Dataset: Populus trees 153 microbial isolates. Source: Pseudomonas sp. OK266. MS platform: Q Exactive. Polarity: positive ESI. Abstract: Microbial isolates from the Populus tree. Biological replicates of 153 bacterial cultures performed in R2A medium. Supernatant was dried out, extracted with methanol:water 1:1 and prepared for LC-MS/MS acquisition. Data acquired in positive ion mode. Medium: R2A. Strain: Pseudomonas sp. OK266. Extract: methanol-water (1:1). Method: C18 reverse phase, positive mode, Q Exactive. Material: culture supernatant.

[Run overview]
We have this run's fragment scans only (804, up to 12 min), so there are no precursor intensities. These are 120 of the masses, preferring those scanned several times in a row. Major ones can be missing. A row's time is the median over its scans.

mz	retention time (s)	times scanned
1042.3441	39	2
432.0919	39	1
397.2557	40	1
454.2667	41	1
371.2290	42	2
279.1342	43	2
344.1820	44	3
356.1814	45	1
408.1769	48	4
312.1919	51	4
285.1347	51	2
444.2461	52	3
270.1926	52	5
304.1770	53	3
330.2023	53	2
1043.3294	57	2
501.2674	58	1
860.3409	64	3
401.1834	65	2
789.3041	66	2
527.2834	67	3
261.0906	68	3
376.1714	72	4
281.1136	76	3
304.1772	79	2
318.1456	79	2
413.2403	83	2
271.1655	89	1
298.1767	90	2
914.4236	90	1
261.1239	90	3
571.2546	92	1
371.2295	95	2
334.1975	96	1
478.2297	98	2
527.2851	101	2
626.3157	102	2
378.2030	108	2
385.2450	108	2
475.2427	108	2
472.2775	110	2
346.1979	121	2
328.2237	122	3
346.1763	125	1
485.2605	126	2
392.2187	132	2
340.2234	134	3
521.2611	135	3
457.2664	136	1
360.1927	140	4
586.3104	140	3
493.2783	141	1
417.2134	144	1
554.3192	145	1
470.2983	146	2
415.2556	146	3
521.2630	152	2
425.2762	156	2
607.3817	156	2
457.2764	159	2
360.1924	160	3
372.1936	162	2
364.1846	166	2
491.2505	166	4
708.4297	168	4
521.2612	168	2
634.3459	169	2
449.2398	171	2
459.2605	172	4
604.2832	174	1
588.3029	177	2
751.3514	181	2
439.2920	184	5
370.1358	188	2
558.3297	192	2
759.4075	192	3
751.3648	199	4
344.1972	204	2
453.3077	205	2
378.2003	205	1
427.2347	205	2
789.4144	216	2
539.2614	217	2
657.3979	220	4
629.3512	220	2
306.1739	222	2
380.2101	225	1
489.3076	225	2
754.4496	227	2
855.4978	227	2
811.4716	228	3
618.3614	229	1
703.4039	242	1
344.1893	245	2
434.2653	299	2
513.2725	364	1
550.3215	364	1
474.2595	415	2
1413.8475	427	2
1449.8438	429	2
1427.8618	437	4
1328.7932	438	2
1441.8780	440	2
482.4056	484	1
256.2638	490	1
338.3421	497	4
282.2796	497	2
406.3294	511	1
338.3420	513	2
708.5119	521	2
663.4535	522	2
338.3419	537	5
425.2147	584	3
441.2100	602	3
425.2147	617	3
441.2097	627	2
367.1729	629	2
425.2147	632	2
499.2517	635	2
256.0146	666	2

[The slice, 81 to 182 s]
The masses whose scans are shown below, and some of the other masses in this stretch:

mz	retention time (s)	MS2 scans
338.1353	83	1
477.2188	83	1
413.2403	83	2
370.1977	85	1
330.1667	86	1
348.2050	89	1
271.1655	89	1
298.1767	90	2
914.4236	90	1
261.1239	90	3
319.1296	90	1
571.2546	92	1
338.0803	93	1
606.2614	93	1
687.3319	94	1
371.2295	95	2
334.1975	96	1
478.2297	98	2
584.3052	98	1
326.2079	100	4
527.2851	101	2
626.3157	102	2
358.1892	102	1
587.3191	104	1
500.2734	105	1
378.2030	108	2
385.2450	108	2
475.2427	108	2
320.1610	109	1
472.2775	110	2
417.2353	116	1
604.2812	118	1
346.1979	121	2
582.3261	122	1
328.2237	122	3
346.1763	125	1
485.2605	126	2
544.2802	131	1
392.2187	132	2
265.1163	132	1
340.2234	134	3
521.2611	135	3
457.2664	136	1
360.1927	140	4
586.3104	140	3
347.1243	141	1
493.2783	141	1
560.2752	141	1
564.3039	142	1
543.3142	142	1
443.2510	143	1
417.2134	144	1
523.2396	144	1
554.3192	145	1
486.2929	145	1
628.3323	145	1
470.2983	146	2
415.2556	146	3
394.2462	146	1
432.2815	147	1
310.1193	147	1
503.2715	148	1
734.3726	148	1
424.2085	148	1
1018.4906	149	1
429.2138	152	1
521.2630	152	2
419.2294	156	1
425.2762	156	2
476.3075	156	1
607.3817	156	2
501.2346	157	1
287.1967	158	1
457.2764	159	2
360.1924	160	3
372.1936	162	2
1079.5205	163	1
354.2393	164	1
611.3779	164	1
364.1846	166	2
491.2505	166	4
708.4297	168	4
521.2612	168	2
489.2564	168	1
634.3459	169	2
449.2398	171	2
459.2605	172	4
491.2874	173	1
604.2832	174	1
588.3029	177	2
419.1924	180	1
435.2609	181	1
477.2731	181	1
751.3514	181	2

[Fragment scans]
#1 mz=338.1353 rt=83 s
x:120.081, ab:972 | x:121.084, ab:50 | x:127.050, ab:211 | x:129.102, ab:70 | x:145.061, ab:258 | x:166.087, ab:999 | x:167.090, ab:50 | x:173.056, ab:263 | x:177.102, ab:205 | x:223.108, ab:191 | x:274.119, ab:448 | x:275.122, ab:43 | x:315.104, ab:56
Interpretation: Tentatively Asp-Gly-Phe, NC(CC(=O)O)C(=O)NCC(=O)NC(Cc1ccccc1)C(=O)O or a related isomer (C15H19N3O6, [M+H]+). Confidence 0.64.
Peak formulas, by exact mass: 127.050 C5H7N2O2+ | 145.061 C5H9N2O3+ (C10H11NO3 lost) | 166.087 C9H12NO2+ (C6H8N2O4 lost) | 173.056 C6H9N2O4+ (C9H11NO2 lost) | 177.102 C10H13N2O+ (C5H7NO5 lost) | 223.108 C11H15N2O3+ (C4H5NO3 lost) | 274.119 C14H16N3O3+ (CH2O2 + H2O lost)

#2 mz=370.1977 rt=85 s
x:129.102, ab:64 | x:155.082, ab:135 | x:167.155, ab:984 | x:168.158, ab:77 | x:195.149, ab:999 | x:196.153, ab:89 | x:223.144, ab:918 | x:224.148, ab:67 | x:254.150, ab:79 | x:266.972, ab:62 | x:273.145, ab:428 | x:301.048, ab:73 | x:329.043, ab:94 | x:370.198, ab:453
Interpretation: C17H28N3O6+; most likely C17H27N3O6 as [M+H]+. No structure assigned. Confidence 0.88.
Peak formulas, by exact mass: 155.082 C7H11N2O2+ | 167.155 C10H19N2+ | 195.149 C11H19N2O+ (C6H9NO5 lost) | 223.144 C12H19N2O2+ (C5H9NO4 lost) | 254.150 C12H20N3O3+ (C5H8O3 lost) | 273.145 C12H21N2O5+ (C5H7NO lost) | 370.198 precursor

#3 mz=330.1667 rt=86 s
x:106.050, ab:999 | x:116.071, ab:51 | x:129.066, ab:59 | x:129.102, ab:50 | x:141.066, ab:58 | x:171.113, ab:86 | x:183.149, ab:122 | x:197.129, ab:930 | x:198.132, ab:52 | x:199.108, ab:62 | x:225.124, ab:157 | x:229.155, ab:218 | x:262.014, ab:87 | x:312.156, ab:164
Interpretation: C14H24N3O6+; most likely C14H23N3O6 as [M+H]+. No structure assigned. Confidence 0.88.
Peak formulas, by exact mass: 106.050 C3H8NO3+ | 116.071 C5H10NO2+ | 129.066 C5H9N2O2+ | 141.066 C6H9N2O2+ (C8H15NO4 lost) | 171.113 C8H15N2O2+ (C6H9NO4 lost) | 183.149 C10H19N2O+ (C4H5NO5 lost) | 197.129 C10H17N2O2+ (C4H7NO4 lost) | 199.108 C9H15N2O3+ (C5H9NO3 lost) | 225.124 C11H17N2O3+ (C3H7NO3 lost) | 229.155 C11H21N2O3+ (C3H3NO3 lost) | 312.156 C14H22N3O5+ (H2O lost)

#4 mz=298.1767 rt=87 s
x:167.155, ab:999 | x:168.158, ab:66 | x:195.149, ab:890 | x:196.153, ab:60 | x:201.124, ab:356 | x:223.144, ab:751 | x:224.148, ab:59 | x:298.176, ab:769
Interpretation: Best ion formula, uncertain: C14H24N3O4+. Confidence 0.52.
Peak formulas, by exact mass: 167.155 C10H19N2+ (C4H5NO4 lost) | 195.149 C11H19N2O+ (C3H5NO3 lost) | 201.124 C9H17N2O3+ (C5H7NO lost) | 223.144 C12H19N2O2+ (C2H5NO2 lost) | 298.176 precursor

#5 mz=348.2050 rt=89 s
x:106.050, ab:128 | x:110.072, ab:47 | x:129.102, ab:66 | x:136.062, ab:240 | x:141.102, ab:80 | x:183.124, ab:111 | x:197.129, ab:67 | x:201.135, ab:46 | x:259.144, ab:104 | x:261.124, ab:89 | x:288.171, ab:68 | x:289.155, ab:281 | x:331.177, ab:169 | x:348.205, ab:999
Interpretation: Fragments with one fitting formula: 141.102 C7H13N2O+, 136.062 C5H6N5+, 110.072 C5H8N3+, 106.050 C3H8NO3+. Possible markers: 136.062 (protonated adenine), 110.072 (histidine immonium). No confident formula. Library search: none.

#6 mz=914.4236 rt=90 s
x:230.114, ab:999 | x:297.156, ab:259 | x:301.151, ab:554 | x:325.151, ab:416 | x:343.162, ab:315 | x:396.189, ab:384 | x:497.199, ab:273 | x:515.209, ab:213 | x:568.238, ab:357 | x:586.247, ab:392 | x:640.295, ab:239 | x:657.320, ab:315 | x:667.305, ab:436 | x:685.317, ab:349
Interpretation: Best ion formula, uncertain: C42H60N9O14+. Another ion of the same compound would help confirm this. Confidence 0.64.
Peak formulas, by exact mass: 230.114 C9H16N3O4+ | 301.151 C12H21N4O5+ | 586.247 C23H36N7O11+

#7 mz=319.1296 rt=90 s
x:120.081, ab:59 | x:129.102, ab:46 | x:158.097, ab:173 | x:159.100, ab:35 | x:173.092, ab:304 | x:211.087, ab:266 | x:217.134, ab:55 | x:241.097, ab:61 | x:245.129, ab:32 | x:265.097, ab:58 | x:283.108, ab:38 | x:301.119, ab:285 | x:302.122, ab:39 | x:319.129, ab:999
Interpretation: Best ion formula, uncertain: C16H19N2O5+. Confidence 0.65.
Peak formulas, by exact mass: 158.097 C11H12N+ (C5H7NO5 lost) | 173.092 C7H13N2O3+ (C9H6O2 lost) | 211.087 C13H11N2O+ (C3H8O4 lost) | 217.134 C13H17N2O+ (C3H2O4 lost) | 241.097 C14H13N2O2+ (C2H6O3 lost) | 245.129 C14H17N2O2+ (C2H2O3 lost) | 265.097 C16H13N2O2+ (3 H2O lost) | 283.108 C16H15N2O3+ (2 H2O lost) | 301.119 C16H17N2O4+ (H2O lost) | 319.129 precursor

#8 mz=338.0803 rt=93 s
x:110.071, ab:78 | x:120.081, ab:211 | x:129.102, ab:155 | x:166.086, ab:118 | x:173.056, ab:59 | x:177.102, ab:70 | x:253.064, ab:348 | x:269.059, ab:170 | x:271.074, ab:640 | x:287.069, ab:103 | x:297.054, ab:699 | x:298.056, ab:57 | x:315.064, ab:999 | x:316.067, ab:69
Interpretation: Fragments with one fitting formula: 173.056 C6H9N2O4+, 110.071 C5H8N3+. No confident formula. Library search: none.

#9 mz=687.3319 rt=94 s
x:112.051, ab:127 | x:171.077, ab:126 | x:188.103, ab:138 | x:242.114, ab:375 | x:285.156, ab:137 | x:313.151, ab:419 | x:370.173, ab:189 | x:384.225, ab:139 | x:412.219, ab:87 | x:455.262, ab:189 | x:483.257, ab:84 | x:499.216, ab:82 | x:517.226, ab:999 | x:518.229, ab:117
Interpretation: C28H47N8O12+; most likely C28H46N8O12 as [M+H]+. No structure assigned. Confidence 0.73.
Peak formulas, by exact mass: 112.051 C4H6N3O+ | 171.077 C7H11N2O3+ | 188.103 C7H14N3O3+ | 242.114 C10H16N3O4+ | 285.156 C12H21N4O4+ | 370.173 C15H24N5O6+ | 499.216 C20H31N6O9+ (C8H16N2O3 lost) | 517.226 C20H33N6O10+ (C8H14N2O2 lost)

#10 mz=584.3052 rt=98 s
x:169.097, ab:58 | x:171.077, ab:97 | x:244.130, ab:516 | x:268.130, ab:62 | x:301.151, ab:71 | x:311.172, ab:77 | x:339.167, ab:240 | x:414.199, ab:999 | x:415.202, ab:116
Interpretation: Best ion formula, uncertain: C25H42N7O9+. Confidence 0.64.
Peak formulas, by exact mass: 169.097 C8H13N2O2+ | 171.077 C7H11N2O3+ | 244.130 C10H18N3O4+ | 268.130 C12H18N3O4+ | 301.151 C12H21N4O5+ | 311.172 C14H23N4O4+ | 339.167 C15H23N4O5+ | 414.199 C17H28N5O7+ (C8H14N2O2 lost)

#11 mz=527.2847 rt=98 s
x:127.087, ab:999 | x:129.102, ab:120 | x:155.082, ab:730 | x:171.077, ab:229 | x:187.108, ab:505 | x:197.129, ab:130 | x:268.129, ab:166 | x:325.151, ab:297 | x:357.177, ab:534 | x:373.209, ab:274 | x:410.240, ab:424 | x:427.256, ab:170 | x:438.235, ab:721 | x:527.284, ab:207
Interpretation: Best ion formula, uncertain: C23H39N6O8+. A better scan would help confirm this. Confidence 0.61.
Peak formulas, by exact mass: 127.087 C6H11N2O+ | 155.082 C7H11N2O2+ | 171.077 C7H11N2O3+ | 187.108 C8H15N2O3+ | 197.129 C10H17N2O2+ | 268.129 C12H18N3O4+ | 325.151 C14H21N4O5+ | 357.177 C15H25N4O6+ (C8H14N2O2 lost) | 373.209 C16H29N4O6+ (C7H10N2O2 lost) | 410.240 C19H32N5O5+ (C4H7NO3 lost) | 427.256 C20H35N4O6+ (C3H4N2O2 lost) | 438.235 C20H32N5O6+ (C3H7NO2 lost) | 527.284 precursor

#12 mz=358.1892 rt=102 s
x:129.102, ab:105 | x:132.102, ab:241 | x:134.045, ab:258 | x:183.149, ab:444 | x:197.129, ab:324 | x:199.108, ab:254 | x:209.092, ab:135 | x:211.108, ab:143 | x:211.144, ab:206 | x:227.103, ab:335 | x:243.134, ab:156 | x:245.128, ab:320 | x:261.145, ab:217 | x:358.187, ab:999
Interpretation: Best ion formula, uncertain: C18H24N5O3+. Confidence 0.73.
Peak formulas, by exact mass: 132.102 C6H14NO2+ | 183.149 C10H19N2O+ (C8H5N3O2 lost) | 197.129 C10H17N2O2+ (C8H7N3O lost) | 199.108 C9H15N2O3+ (C9H9N3 lost) | 209.092 C10H13N2O3+ (C8H11N3 lost) | 211.108 C10H15N2O3+ (C8H9N3 lost) | 211.144 C11H19N2O2+ (C7H5N3O lost) | 245.128 C14H17N2O2+ (C4H7N3O lost) | 358.187 precursor

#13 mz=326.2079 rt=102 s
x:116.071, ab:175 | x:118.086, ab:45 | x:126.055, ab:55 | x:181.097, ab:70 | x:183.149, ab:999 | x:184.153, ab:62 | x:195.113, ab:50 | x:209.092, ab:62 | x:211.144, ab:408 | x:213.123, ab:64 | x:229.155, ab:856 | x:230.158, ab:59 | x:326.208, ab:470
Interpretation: C16H28N3O4+; most likely C16H27N3O4 as [M+H]+. No structure assigned. Confidence 1.00. Likely class: Polypeptides.
Peak formulas, by exact mass: 116.071 C5H10NO2+ | 118.086 C5H12NO2+ | 126.055 C6H8NO2+ | 181.097 C9H13N2O2+ (C7H15NO2 lost) | 183.149 C10H19N2O+ (C6H9NO3 lost) | 195.113 C10H15N2O2+ (C6H13NO2 lost) | 209.092 C10H13N2O3+ (C6H15NO lost) | 211.144 C11H19N2O2+ (C5H9NO2 lost) | 213.123 C10H17N2O3+ (C6H11NO lost) | 229.155 C11H21N2O3+ (C5H7NO lost) | 326.208 precursor
Chance of each structure for C16H27N3O4 [M+H]+: Pro-Ile-Pro, CCC(C)C(NC(=O)C1CCCN1)C(=O)N1CCCC1C(=O)O (20%) | Pro-Pro-Ile, CCC(C)C(NC(=O)C1CCCN1C(=O)C1CCCN1)C(=O)O (11%) | Pro-Leu-Pro, CC(C)CC(NC(=O)C1CCCN1)C(=O)N1CCCC1C(=O)O (8%) | Pro-Pro-Leu, CC(C)CC(NC(=O)C1CCCN1C(=O)C1CCCN1)C(=O)O (5%) | other (56%)

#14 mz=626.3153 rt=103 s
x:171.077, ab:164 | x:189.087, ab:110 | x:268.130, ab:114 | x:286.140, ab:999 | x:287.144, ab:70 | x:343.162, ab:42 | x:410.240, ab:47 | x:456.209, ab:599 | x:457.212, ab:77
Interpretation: Best ion formula, uncertain: C27H44N7O10+. Confidence 0.66.
Peak formulas, by exact mass: 171.077 C7H11N2O3+ | 189.087 C7H13N2O4+ | 268.130 C12H18N3O4+ | 286.140 C12H20N3O5+ | 343.162 C14H23N4O6+ | 456.209 C19H30N5O8+ (C8H14N2O2 lost)

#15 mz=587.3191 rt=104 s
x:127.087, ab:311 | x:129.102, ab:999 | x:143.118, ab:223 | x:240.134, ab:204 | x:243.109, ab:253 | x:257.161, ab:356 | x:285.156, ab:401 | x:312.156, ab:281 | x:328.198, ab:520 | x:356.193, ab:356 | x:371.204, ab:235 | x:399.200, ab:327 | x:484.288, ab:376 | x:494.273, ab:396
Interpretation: Fragments with one fitting formula: 143.118 C7H15N2O+, 127.087 C6H11N2O+. Formula candidates: C29H43N6O7+, score 0.13. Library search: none.

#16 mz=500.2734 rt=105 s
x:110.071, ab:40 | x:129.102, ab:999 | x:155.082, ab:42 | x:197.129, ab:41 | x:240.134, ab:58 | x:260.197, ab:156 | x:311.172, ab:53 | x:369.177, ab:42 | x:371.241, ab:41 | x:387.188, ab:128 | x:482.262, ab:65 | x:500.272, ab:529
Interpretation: Best ion formula, uncertain: C22H38N5O8+. Confidence 0.53.
Peak formulas, by exact mass: 110.071 C5H8N3+ | 155.082 C7H11N2O2+ | 197.129 C10H17N2O2+ | 240.134 C11H18N3O3+ | 260.197 C12H26N3O3+ | 311.172 C14H23N4O4+ (C8H15NO4 lost) | 369.177 C16H25N4O6+ (C6H13NO2 lost) | 387.188 C16H27N4O7+ (C6H11NO lost) | 482.262 C22H36N5O7+ (H2O lost) | 500.272 precursor

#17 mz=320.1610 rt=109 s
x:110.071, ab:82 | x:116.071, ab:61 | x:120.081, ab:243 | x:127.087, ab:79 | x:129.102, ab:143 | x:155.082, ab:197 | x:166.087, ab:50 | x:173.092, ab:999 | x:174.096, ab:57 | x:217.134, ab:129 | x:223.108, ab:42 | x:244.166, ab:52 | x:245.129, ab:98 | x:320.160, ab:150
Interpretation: Best ion formula, uncertain: C16H22N3O4+. Another ion of the same compound would help confirm this. Confidence 0.86.
Peak formulas, by exact mass: 110.071 C5H8N3+ | 116.071 C5H10NO2+ | 127.087 C6H11N2O+ (C10H11NO3 lost) | 155.082 C7H11N2O2+ (C9H11NO2 lost) | 166.087 C9H12NO2+ (C7H10N2O2 lost) | 173.092 C7H13N2O3+ (C9H9NO lost) | 217.134 C13H17N2O+ (C3H5NO3 lost) | 223.108 C11H15N2O3+ (C5H7NO lost) | 245.129 C14H17N2O2+ (C2H5NO2 lost) | 320.160 precursor

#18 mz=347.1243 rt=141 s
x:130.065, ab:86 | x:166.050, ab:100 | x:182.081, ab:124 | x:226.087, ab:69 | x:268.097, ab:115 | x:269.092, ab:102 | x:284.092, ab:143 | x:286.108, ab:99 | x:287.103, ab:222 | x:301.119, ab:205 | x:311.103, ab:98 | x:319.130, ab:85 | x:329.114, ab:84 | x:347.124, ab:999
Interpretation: C17H19N2O6+; most likely C17H18N2O6 as [M+H]+. No structure assigned. Confidence 0.76.
Peak formulas, by exact mass: 130.065 C9H8N+ | 166.050 C8H8NO3+ (C9H11NO3 lost) | 182.081 C9H12NO3+ (C8H7NO3 lost) | 226.087 C14H12NO2+ (C3H7NO4 lost) | 268.097 C16H14NO3+ (CH5NO3 lost) | 269.092 C15H13N2O3+ (C2H6O3 lost) | 284.092 C16H14NO4+ (CH5NO2 lost) | 286.108 C16H16NO4+ (CH3NO2 lost) | 287.103 C15H15N2O4+ (C2H4O2 lost) | 301.119 C16H17N2O4+ (CH2O2 lost) | 311.103 C17H15N2O4+ (2 H2O lost) | 319.130 C16H19N2O5+ (CO lost) | 329.114 C17H17N2O5+ (H2O lost) | 347.124 precursor

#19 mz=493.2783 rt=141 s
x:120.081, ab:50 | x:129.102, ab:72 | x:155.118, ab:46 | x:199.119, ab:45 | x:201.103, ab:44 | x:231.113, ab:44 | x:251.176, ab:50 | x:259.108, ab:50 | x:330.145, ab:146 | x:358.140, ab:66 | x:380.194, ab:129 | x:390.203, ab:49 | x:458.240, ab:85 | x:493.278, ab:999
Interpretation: C23H37N6O6+; most likely C23H36N6O6 as [M+H]+. No structure assigned. Confidence 0.90.
Peak formulas, by exact mass: 155.118 C8H15N2O+ | 199.119 C8H15N4O2+ | 201.103 C12H13N2O+ | 231.113 C13H15N2O2+ | 251.176 C14H23N2O2+ | 259.108 C14H15N2O3+ | 330.145 C17H20N3O4+ (C6H17N3O2 lost) | 380.194 C17H26N5O5+ (C6H11NO lost) | 390.203 C20H28N3O5+ (C3H9N3O lost) | 458.240 C23H32N5O5+ (H2O + NH3 lost) | 493.278 precursor

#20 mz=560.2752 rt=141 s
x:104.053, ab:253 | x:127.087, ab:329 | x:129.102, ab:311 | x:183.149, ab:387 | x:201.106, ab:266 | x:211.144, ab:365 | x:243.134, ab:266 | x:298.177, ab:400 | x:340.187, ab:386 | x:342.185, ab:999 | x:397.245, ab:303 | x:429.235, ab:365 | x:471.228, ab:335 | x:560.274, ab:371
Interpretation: C24H42N5O8S+; most likely C24H41N5O8S as [M+H]+. No structure assigned. Confidence 0.89.
Peak formulas, by exact mass: 104.053 C4H10NS+ | 127.087 C6H11N2O+ | 183.149 C10H19N2O+ | 201.106 C9H17N2OS+ | 211.144 C11H19N2O2+ | 243.134 C11H19N2O4+ | 298.177 C14H24N3O4+ | 340.187 C16H26N3O5+ | 342.185 C16H28N3O3S+ | 397.245 C19H33N4O5+ (C5H9NO3S lost) | 429.235 C19H33N4O7+ (C5H9NOS lost) | 471.228 C21H35N4O6S+ (C3H7NO2 lost) | 560.274 precursor

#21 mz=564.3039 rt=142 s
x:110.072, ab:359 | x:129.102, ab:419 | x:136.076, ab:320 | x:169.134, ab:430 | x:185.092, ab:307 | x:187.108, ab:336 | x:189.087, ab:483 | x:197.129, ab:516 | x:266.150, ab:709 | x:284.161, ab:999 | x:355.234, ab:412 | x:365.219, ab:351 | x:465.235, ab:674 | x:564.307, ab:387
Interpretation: Best ion formula, uncertain: C27H42N5O8+. This spectrum alone may not be enough to confirm it. Confidence 0.63.
Peak formulas, by exact mass: 110.072 C5H8N3+ | 136.076 C8H10NO+ | 169.134 C9H17N2O+ | 185.092 C8H13N2O3+ | 187.108 C8H15N2O3+ | 189.087 C7H13N2O4+ | 197.129 C10H17N2O2+ | 266.150 C13H20N3O3+ | 284.161 C13H22N3O4+ | 365.219 C18H29N4O4+ (C9H13NO4 lost) | 465.235 C22H33N4O7+ (C5H9NO lost) | 564.307 precursor

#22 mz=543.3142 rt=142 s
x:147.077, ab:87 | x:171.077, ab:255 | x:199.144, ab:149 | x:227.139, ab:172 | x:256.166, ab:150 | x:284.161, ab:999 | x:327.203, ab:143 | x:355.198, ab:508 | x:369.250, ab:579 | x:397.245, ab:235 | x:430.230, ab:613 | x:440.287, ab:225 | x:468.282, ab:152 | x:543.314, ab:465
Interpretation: C24H43N6O8+; most likely C24H42N6O8 as [M+H]+. No structure assigned. Confidence 0.87.
Peak formulas, by exact mass: 147.077 C5H11N2O3+ | 171.077 C7H11N2O3+ | 199.144 C10H19N2O2+ | 227.139 C11H19N2O3+ | 256.166 C12H22N3O3+ | 284.161 C13H22N3O4+ | 327.203 C15H27N4O4+ | 355.198 C16H27N4O5+ (C8H16N2O3 lost) | 397.245 C19H33N4O5+ (C5H10N2O3 lost) | 430.230 C18H32N5O7+ (C6H11NO lost) | 440.287 C21H38N5O5+ (C3H5NO3 lost) | 468.282 C22H38N5O6+ (C2H5NO2 lost) | 543.314 precursor

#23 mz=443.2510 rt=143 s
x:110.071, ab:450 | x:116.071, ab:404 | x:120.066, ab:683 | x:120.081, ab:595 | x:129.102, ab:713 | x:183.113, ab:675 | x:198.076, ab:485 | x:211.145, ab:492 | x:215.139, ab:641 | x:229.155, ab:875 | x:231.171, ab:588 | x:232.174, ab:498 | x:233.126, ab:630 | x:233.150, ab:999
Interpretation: C20H35N4O7+; most likely C20H34N4O7 as [M+H]+. No structure assigned. A better scan would help confirm this. Confidence 0.86.
Peak formulas, by exact mass: 110.071 C5H8N3+ | 116.071 C5H10NO2+ | 183.113 C9H15N2O2+ | 198.076 C9H12NO4+ | 211.145 C11H19N2O2+ | 215.139 C10H19N2O3+ | 229.155 C11H21N2O3+ | 231.171 C11H23N2O3+ | 233.150 C10H21N2O4+

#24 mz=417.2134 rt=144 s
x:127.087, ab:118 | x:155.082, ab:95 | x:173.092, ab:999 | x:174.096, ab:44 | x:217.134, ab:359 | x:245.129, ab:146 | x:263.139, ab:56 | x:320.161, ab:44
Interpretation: Tentatively O=C(O)CNC(=O)C1CCCN1C(=O)C(Cc1ccccc1)NC(=O)C1CCCN1 or a related isomer (C21H28N4O5, [M+H]+). Confidence 0.53.
Peak formulas, by exact mass: 127.087 C6H11N2O+ | 155.082 C7H11N2O2+ | 173.092 C7H13N2O3+ | 217.134 C13H17N2O+ | 245.129 C14H17N2O2+ (C7H12N2O3 lost) | 263.139 C14H19N2O3+ (C7H10N2O2 lost) | 320.161 C16H22N3O4+ (C5H7NO lost)

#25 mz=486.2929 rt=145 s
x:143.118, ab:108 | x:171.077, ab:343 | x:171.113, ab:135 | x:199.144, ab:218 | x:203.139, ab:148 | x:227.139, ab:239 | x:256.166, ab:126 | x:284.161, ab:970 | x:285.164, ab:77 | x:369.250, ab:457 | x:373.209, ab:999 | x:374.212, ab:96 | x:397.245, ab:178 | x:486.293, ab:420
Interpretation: C22H40N5O7+; most likely C22H39N5O7 as [M+H]+. No structure assigned. Confidence 0.88.
Peak formulas, by exact mass: 143.118 C7H15N2O+ | 171.077 C7H11N2O3+ | 171.113 C8H15N2O2+ | 199.144 C10H19N2O2+ | 203.139 C9H19N2O3+ | 227.139 C11H19N2O3+ | 256.166 C12H22N3O3+ | 284.161 C13H22N3O4+ | 369.250 C18H33N4O4+ (C4H7NO3 lost) | 373.209 C16H29N4O6+ (C6H11NO lost) | 397.245 C19H33N4O5+ (C3H7NO2 lost) | 486.293 precursor

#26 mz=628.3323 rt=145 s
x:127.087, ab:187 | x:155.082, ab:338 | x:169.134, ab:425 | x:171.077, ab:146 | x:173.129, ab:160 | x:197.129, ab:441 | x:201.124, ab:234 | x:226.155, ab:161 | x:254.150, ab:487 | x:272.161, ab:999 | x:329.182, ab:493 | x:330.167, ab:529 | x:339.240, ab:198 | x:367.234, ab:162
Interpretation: Fragments with one fitting formula: 173.129 C8H17N2O2+, 171.077 C7H11N2O3+, 169.134 C9H17N2O+, 155.082 C7H11N2O2+, 127.087 C6H11N2O+. No confident formula. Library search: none.

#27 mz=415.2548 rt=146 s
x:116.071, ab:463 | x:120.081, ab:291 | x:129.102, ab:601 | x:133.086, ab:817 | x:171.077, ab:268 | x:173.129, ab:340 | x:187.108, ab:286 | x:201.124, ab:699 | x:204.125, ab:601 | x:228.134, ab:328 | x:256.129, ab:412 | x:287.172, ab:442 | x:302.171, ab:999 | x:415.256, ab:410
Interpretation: Fragments with one fitting formula: 173.129 C8H17N2O2+, 171.077 C7H11N2O3+, 133.086 C6H13O3+, 116.071 C5H10NO2+. Possible markers: 133.086 (polyethylene glycol unit). Formula candidates: C19H35N4O6+, score 0.21. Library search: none.

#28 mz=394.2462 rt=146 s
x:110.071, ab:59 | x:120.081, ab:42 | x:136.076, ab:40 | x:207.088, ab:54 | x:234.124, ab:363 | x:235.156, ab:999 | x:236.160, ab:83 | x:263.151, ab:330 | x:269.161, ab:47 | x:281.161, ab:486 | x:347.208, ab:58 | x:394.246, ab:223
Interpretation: Formula candidates: C19H32N5O4+, score 0.54. Top candidate: [M+H]+ of C19H31N5O4. Assuming C19H32N5O4+: assigned product ions: 347.208 C18H27N4O3+, 281.161 C13H21N4O3+, 269.161 C12H21N4O3+, 263.151 C13H19N4O2+, 235.156 C12H19N4O+, 234.124 C12H16N3O2+, 207.088 C9H11N4O2+, 136.076 C8H10NO+, 110.071 C5H8N3+. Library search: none.

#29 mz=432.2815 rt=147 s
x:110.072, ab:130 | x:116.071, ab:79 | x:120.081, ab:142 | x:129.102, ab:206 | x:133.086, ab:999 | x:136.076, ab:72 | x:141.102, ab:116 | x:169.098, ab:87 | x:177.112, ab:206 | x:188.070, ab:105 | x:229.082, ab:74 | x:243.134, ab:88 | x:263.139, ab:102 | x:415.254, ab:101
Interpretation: Likely Nonaethylene glycol, OCCOCCOCCOCCOCCOCCOCCOCCOCCO or a close isomer (C18H38O10, [M+NH4]+). Confidence 0.79. Likely class: Organooxygen compounds.
Peak formulas, by exact mass: 133.086 C6H13O3+ | 177.112 C8H17O4+ | 188.070 C11H10NO2+ | 415.254 C18H39O10+ (NH3 lost)
Chance of each structure for C18H38O10 [M+NH4]+: Nonaethylene glycol, OCCOCCOCCOCCOCCOCCOCCOCCOCCO (36%) | other (64%)

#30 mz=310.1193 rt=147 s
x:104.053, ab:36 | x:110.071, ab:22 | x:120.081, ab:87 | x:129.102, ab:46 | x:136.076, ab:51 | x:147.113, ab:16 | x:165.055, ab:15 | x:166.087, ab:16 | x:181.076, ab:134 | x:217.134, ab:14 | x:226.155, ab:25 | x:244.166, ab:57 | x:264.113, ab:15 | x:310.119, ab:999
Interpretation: C17H16N3O3+; most likely C17H15N3O3 as [M+H]+. No structure assigned. A better scan would help confirm this. Confidence 0.77.
Peak formulas, by exact mass: 110.071 C5H8N3+ | 136.076 C8H10NO+ (C9H6N2O2 lost) | 165.055 C9H9O3+ (C8H7N3 lost) | 166.087 C9H12NO2+ (C8H4N2O lost) | 181.076 C12H9N2+ (C5H7NO3 lost) | 264.113 C16H14N3O+ (CH2O2 lost) | 310.119 precursor

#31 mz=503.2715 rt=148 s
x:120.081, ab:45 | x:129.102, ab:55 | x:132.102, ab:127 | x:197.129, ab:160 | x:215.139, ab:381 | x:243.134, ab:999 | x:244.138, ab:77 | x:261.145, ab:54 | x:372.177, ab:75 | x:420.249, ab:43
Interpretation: Tentatively CC(C)CC(N)C(=O)NC(CCC(=O)O)C(=O)NC(CCC(=O)O)C(=O)NC(CC(C)C)C(=O)O or a related isomer (C22H38N4O9, [M+H]+). Confidence 0.51. Likely class: Polypeptides.
Peak formulas, by exact mass: 132.102 C6H14NO2+ | 197.129 C10H17N2O2+ | 215.139 C10H19N2O3+ | 243.134 C11H19N2O4+ | 261.145 C11H21N2O5+ | 372.177 C16H26N3O7+ (C6H13NO2 lost)
Chance of each structure for C22H38N4O9 [M+H]+: CC(C)CC(N)C(=O)NC(CCC(=O)O)C(=O)NC(CCC(=O)O)C(=O)NC(CC(C)C)C(=O)O (15%) | other (85%)

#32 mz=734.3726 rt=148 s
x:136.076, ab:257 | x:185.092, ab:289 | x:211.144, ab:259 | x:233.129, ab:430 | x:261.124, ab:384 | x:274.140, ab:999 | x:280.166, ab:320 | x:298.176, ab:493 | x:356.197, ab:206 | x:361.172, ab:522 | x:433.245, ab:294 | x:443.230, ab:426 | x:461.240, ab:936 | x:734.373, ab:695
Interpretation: C34H52N7O11+; most likely C34H51N7O11 as [M+H]+. No structure assigned. Confidence 0.80.
Peak formulas, by exact mass: 136.076 C8H10NO+ | 185.092 C8H13N2O3+ | 211.144 C11H19N2O2+ | 233.129 C13H17N2O2+ | 261.124 C14H17N2O3+ | 274.140 C11H20N3O5+ | 280.166 C14H22N3O3+ | 298.176 C14H24N3O4+ | 356.197 C20H26N3O3+ | 361.172 C14H25N4O7+ | 734.373 precursor

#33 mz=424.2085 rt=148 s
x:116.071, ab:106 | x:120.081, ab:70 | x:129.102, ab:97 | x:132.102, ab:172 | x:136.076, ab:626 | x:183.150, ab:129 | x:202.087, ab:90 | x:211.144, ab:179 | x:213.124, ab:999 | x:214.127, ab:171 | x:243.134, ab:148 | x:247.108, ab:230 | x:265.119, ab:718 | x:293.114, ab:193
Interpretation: Tentatively Tyr-Leu-Glu, CC(C)CC(NC(=O)C(N)Cc1ccc(O)cc1)C(=O)NC(CCC(=O)O)C(=O)O or a related isomer (C20H29N3O7, [M+H]+). Confidence 0.51.
Peak formulas, by exact mass: 116.071 C5H10NO2+ | 132.102 C6H14NO2+ | 136.076 C8H10NO+ | 183.150 C10H19N2O+ | 202.087 C12H12NO2+ | 211.144 C11H19N2O2+ | 213.124 C10H17N2O3+ | 243.134 C11H19N2O4+ (C9H11NO3 lost) | 247.108 C13H15N2O3+ (C7H15NO4 lost) | 265.119 C13H17N2O4+ (C7H13NO3 lost) | 293.114 C14H17N2O5+ (C6H13NO2 lost)

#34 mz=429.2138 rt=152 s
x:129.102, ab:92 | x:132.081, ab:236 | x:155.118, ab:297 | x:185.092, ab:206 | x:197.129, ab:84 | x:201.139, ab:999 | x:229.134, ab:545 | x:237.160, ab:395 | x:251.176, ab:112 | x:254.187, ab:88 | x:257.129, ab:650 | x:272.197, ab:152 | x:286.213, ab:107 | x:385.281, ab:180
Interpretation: C22H29N4O5+; most likely C22H28N4O5 as [M+H]+. No structure assigned. Confidence 0.90. Likely class: Carboxylic acids and derivatives.
Peak formulas, by exact mass: 132.081 C9H10N+ | 155.118 C8H15N2O+ | 185.092 C8H13N2O3+ | 197.129 C10H17N2O2+ | 201.139 C13H17N2+ | 229.134 C14H17N2O+ | 237.160 C13H21N2O2+ (C9H8N2O3 lost) | 251.176 C14H23N2O2+ (C8H6N2O3 lost) | 254.187 C13H24N3O2+ (C9H5NO3 lost) | 257.129 C15H17N2O2+ (C7H12N2O3 lost)

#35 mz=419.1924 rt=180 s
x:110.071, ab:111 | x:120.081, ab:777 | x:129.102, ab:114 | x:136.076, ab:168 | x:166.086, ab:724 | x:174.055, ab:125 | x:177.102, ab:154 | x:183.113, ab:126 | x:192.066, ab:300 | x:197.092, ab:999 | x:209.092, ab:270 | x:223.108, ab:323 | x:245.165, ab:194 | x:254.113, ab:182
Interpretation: C20H27N4O6+; most likely C20H26N4O6 as [M+H]+. No structure assigned. Confidence 0.88.
Peak formulas, by exact mass: 110.071 C5H8N3+ | 136.076 C8H10NO+ | 166.086 C9H12NO2+ | 174.055 C10H8NO2+ | 177.102 C10H13N2O+ | 183.113 C9H15N2O2+ | 192.066 C10H10NO3+ | 197.092 C9H13N2O3+ | 209.092 C10H13N2O3+ | 223.108 C11H15N2O3+ (C9H12N2O3 lost) | 245.165 C15H21N2O+ (C5H6N2O5 lost) | 254.113 C11H16N3O4+ (C9H11NO2 lost)

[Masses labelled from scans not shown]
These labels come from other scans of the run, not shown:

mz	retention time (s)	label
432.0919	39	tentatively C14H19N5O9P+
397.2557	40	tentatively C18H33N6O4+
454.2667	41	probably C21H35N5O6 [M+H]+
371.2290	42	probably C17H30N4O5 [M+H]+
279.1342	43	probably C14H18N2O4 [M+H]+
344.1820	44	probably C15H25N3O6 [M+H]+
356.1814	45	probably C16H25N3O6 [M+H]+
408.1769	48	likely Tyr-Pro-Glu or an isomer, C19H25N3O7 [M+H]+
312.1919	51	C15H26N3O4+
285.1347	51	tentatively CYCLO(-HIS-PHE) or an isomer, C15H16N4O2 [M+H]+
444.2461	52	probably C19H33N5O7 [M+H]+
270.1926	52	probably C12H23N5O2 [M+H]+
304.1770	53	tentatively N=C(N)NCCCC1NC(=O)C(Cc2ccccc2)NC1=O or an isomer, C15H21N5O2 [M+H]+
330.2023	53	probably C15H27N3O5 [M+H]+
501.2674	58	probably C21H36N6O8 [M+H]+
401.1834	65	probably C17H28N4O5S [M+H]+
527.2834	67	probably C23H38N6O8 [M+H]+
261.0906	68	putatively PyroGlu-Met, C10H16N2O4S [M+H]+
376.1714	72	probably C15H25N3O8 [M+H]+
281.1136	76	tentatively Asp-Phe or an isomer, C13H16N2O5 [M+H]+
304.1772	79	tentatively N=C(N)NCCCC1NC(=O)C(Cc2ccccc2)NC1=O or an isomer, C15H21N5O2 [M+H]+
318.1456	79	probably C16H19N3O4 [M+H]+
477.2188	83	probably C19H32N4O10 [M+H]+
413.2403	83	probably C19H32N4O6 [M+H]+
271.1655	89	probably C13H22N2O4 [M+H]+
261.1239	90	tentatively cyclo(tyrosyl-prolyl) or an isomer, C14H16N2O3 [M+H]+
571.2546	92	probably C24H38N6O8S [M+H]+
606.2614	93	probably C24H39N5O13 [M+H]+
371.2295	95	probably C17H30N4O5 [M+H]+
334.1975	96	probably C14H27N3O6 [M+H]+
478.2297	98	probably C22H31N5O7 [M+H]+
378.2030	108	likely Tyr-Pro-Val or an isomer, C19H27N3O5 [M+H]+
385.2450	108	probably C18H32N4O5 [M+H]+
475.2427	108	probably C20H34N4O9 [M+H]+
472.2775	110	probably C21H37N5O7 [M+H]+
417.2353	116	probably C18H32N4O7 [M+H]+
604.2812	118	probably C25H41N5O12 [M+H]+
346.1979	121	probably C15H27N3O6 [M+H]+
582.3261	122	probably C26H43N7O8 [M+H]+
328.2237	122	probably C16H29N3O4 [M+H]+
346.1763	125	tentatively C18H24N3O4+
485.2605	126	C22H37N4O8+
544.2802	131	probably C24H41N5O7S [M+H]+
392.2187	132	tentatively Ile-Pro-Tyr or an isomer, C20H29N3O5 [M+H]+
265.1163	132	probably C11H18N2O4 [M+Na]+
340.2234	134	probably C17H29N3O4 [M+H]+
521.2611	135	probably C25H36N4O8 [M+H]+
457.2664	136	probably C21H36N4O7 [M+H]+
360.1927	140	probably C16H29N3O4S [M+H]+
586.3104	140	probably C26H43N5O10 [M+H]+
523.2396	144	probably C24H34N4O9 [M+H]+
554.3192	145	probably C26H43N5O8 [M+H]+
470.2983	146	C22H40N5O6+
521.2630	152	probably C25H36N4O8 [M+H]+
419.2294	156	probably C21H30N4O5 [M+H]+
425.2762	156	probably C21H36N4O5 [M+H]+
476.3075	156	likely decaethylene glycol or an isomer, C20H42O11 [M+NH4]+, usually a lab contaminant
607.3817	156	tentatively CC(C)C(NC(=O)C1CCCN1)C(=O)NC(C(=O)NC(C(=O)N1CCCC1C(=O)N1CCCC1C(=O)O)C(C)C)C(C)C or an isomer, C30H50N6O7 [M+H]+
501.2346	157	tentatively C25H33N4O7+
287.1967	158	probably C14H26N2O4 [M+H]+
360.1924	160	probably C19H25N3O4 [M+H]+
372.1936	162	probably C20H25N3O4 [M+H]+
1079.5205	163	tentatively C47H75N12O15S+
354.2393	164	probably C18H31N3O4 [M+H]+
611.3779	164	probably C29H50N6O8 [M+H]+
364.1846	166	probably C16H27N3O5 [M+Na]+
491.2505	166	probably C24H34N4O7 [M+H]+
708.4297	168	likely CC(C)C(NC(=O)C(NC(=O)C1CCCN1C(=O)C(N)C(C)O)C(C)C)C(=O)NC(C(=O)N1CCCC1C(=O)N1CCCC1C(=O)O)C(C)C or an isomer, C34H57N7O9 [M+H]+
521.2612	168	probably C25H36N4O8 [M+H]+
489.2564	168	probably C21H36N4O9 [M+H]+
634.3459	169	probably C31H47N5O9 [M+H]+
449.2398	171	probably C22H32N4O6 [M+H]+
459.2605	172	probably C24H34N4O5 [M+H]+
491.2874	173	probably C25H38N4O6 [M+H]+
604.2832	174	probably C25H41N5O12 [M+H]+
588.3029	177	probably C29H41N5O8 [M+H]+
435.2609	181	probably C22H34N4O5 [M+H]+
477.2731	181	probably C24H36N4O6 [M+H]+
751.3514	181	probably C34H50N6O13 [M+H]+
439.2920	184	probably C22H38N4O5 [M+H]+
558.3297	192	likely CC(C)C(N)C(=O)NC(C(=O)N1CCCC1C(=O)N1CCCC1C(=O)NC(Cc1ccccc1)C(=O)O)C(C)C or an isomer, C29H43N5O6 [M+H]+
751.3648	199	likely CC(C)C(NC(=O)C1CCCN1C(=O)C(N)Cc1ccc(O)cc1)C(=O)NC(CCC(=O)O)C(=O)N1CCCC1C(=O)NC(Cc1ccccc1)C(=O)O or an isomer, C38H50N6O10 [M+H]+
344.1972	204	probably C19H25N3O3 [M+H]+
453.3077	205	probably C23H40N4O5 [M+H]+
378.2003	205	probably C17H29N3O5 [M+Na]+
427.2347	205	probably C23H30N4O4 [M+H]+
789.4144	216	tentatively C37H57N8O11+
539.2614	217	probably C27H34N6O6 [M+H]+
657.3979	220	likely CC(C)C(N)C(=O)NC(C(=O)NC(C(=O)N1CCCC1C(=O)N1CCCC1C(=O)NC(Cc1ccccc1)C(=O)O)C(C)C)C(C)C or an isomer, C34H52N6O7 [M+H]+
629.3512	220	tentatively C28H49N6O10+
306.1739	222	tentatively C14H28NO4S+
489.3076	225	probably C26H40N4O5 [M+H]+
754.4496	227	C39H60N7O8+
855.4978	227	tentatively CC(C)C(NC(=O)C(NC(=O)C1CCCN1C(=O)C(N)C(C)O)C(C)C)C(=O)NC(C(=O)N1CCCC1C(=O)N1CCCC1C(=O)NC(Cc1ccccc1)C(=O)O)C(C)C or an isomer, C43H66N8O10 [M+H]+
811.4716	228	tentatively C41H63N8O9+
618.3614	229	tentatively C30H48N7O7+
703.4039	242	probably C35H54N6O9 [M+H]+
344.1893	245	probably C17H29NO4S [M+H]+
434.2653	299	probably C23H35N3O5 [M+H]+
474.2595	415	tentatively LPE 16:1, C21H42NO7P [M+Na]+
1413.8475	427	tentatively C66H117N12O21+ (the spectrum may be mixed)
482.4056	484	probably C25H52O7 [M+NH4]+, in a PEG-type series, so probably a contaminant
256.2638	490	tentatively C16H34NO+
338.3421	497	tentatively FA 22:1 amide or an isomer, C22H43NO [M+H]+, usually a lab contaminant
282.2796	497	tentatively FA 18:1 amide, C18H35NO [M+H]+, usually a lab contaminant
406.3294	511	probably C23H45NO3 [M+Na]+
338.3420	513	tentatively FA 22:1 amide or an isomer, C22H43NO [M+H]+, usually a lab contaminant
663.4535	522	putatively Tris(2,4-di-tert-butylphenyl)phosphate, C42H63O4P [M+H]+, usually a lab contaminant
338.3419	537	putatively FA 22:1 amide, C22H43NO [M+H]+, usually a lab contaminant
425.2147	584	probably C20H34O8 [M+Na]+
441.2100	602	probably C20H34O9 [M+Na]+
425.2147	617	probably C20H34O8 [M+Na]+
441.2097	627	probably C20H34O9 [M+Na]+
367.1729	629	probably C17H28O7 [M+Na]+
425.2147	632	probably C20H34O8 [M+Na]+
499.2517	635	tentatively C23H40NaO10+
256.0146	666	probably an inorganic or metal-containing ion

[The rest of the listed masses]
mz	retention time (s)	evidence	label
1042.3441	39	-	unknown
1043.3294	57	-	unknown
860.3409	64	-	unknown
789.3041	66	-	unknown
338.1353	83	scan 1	tentatively Asp-Gly-Phe or an isomer, C15H19N3O6 [M+H]+
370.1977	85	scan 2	probably C17H27N3O6 [M+H]+
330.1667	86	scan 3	probably C14H23N3O6 [M+H]+
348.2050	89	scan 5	unknown
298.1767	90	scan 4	tentatively C14H24N3O4+
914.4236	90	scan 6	tentatively C42H60N9O14+
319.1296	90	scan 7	tentatively C16H19N2O5+
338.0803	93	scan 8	unknown
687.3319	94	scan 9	probably C28H46N8O12 [M+H]+
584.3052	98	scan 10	tentatively C25H42N7O9+
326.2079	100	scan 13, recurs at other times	probably C16H27N3O4 [M+H]+ (perhaps background, or a peak's tail)
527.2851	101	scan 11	tentatively C23H39N6O8+
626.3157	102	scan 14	tentatively C27H44N7O10+
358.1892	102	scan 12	tentatively C18H24N5O3+
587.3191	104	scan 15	unknown
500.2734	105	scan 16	tentatively C22H38N5O8+
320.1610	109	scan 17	tentatively C16H22N3O4+
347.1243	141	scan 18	probably C17H18N2O6 [M+H]+
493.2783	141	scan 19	probably C23H36N6O6 [M+H]+
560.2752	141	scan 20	probably C24H41N5O8S [M+H]+
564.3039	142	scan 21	tentatively C27H42N5O8+
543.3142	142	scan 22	probably C24H42N6O8 [M+H]+
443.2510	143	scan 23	probably C20H34N4O7 [M+H]+
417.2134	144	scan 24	tentatively O=C(O)CNC(=O)C1CCCN1C(=O)C(Cc1ccccc1)NC(=O)C1CCCN1 or an isomer, C21H28N4O5 [M+H]+
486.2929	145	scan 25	probably C22H39N5O7 [M+H]+
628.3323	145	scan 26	unknown
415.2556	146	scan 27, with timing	probably [M+H]+ of the molecule that gives 432.2815 (likely Nonaethylene glycol or an isomer), usually a lab contaminant
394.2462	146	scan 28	unknown
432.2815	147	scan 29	likely Nonaethylene glycol or an isomer, C18H38O10 [M+NH4]+, usually a lab contaminant
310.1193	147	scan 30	probably C17H15N3O3 [M+H]+
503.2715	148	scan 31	tentatively CC(C)CC(N)C(=O)NC(CCC(=O)O)C(=O)NC(CCC(=O)O)C(=O)NC(CC(C)C)C(=O)O or an isomer, C22H38N4O9 [M+H]+
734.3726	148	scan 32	probably C34H51N7O11 [M+H]+
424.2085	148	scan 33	tentatively Tyr-Leu-Glu or an isomer, C20H29N3O7 [M+H]+
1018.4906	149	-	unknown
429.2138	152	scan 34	probably C22H28N4O5 [M+H]+
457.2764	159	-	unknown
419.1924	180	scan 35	probably C20H26N4O6 [M+H]+
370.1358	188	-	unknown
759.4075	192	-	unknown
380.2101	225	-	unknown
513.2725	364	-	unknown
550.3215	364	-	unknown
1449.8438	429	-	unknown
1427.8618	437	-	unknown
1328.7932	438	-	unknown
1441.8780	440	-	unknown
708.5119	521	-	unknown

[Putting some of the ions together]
- At 147 s, 2 masses probably come from one molecule, likely Nonaethylene glycol or an isomer (C18H38O10), usually a lab contaminant: 432.2815 [M+NH4]+ and 415.2556 [M+H]+.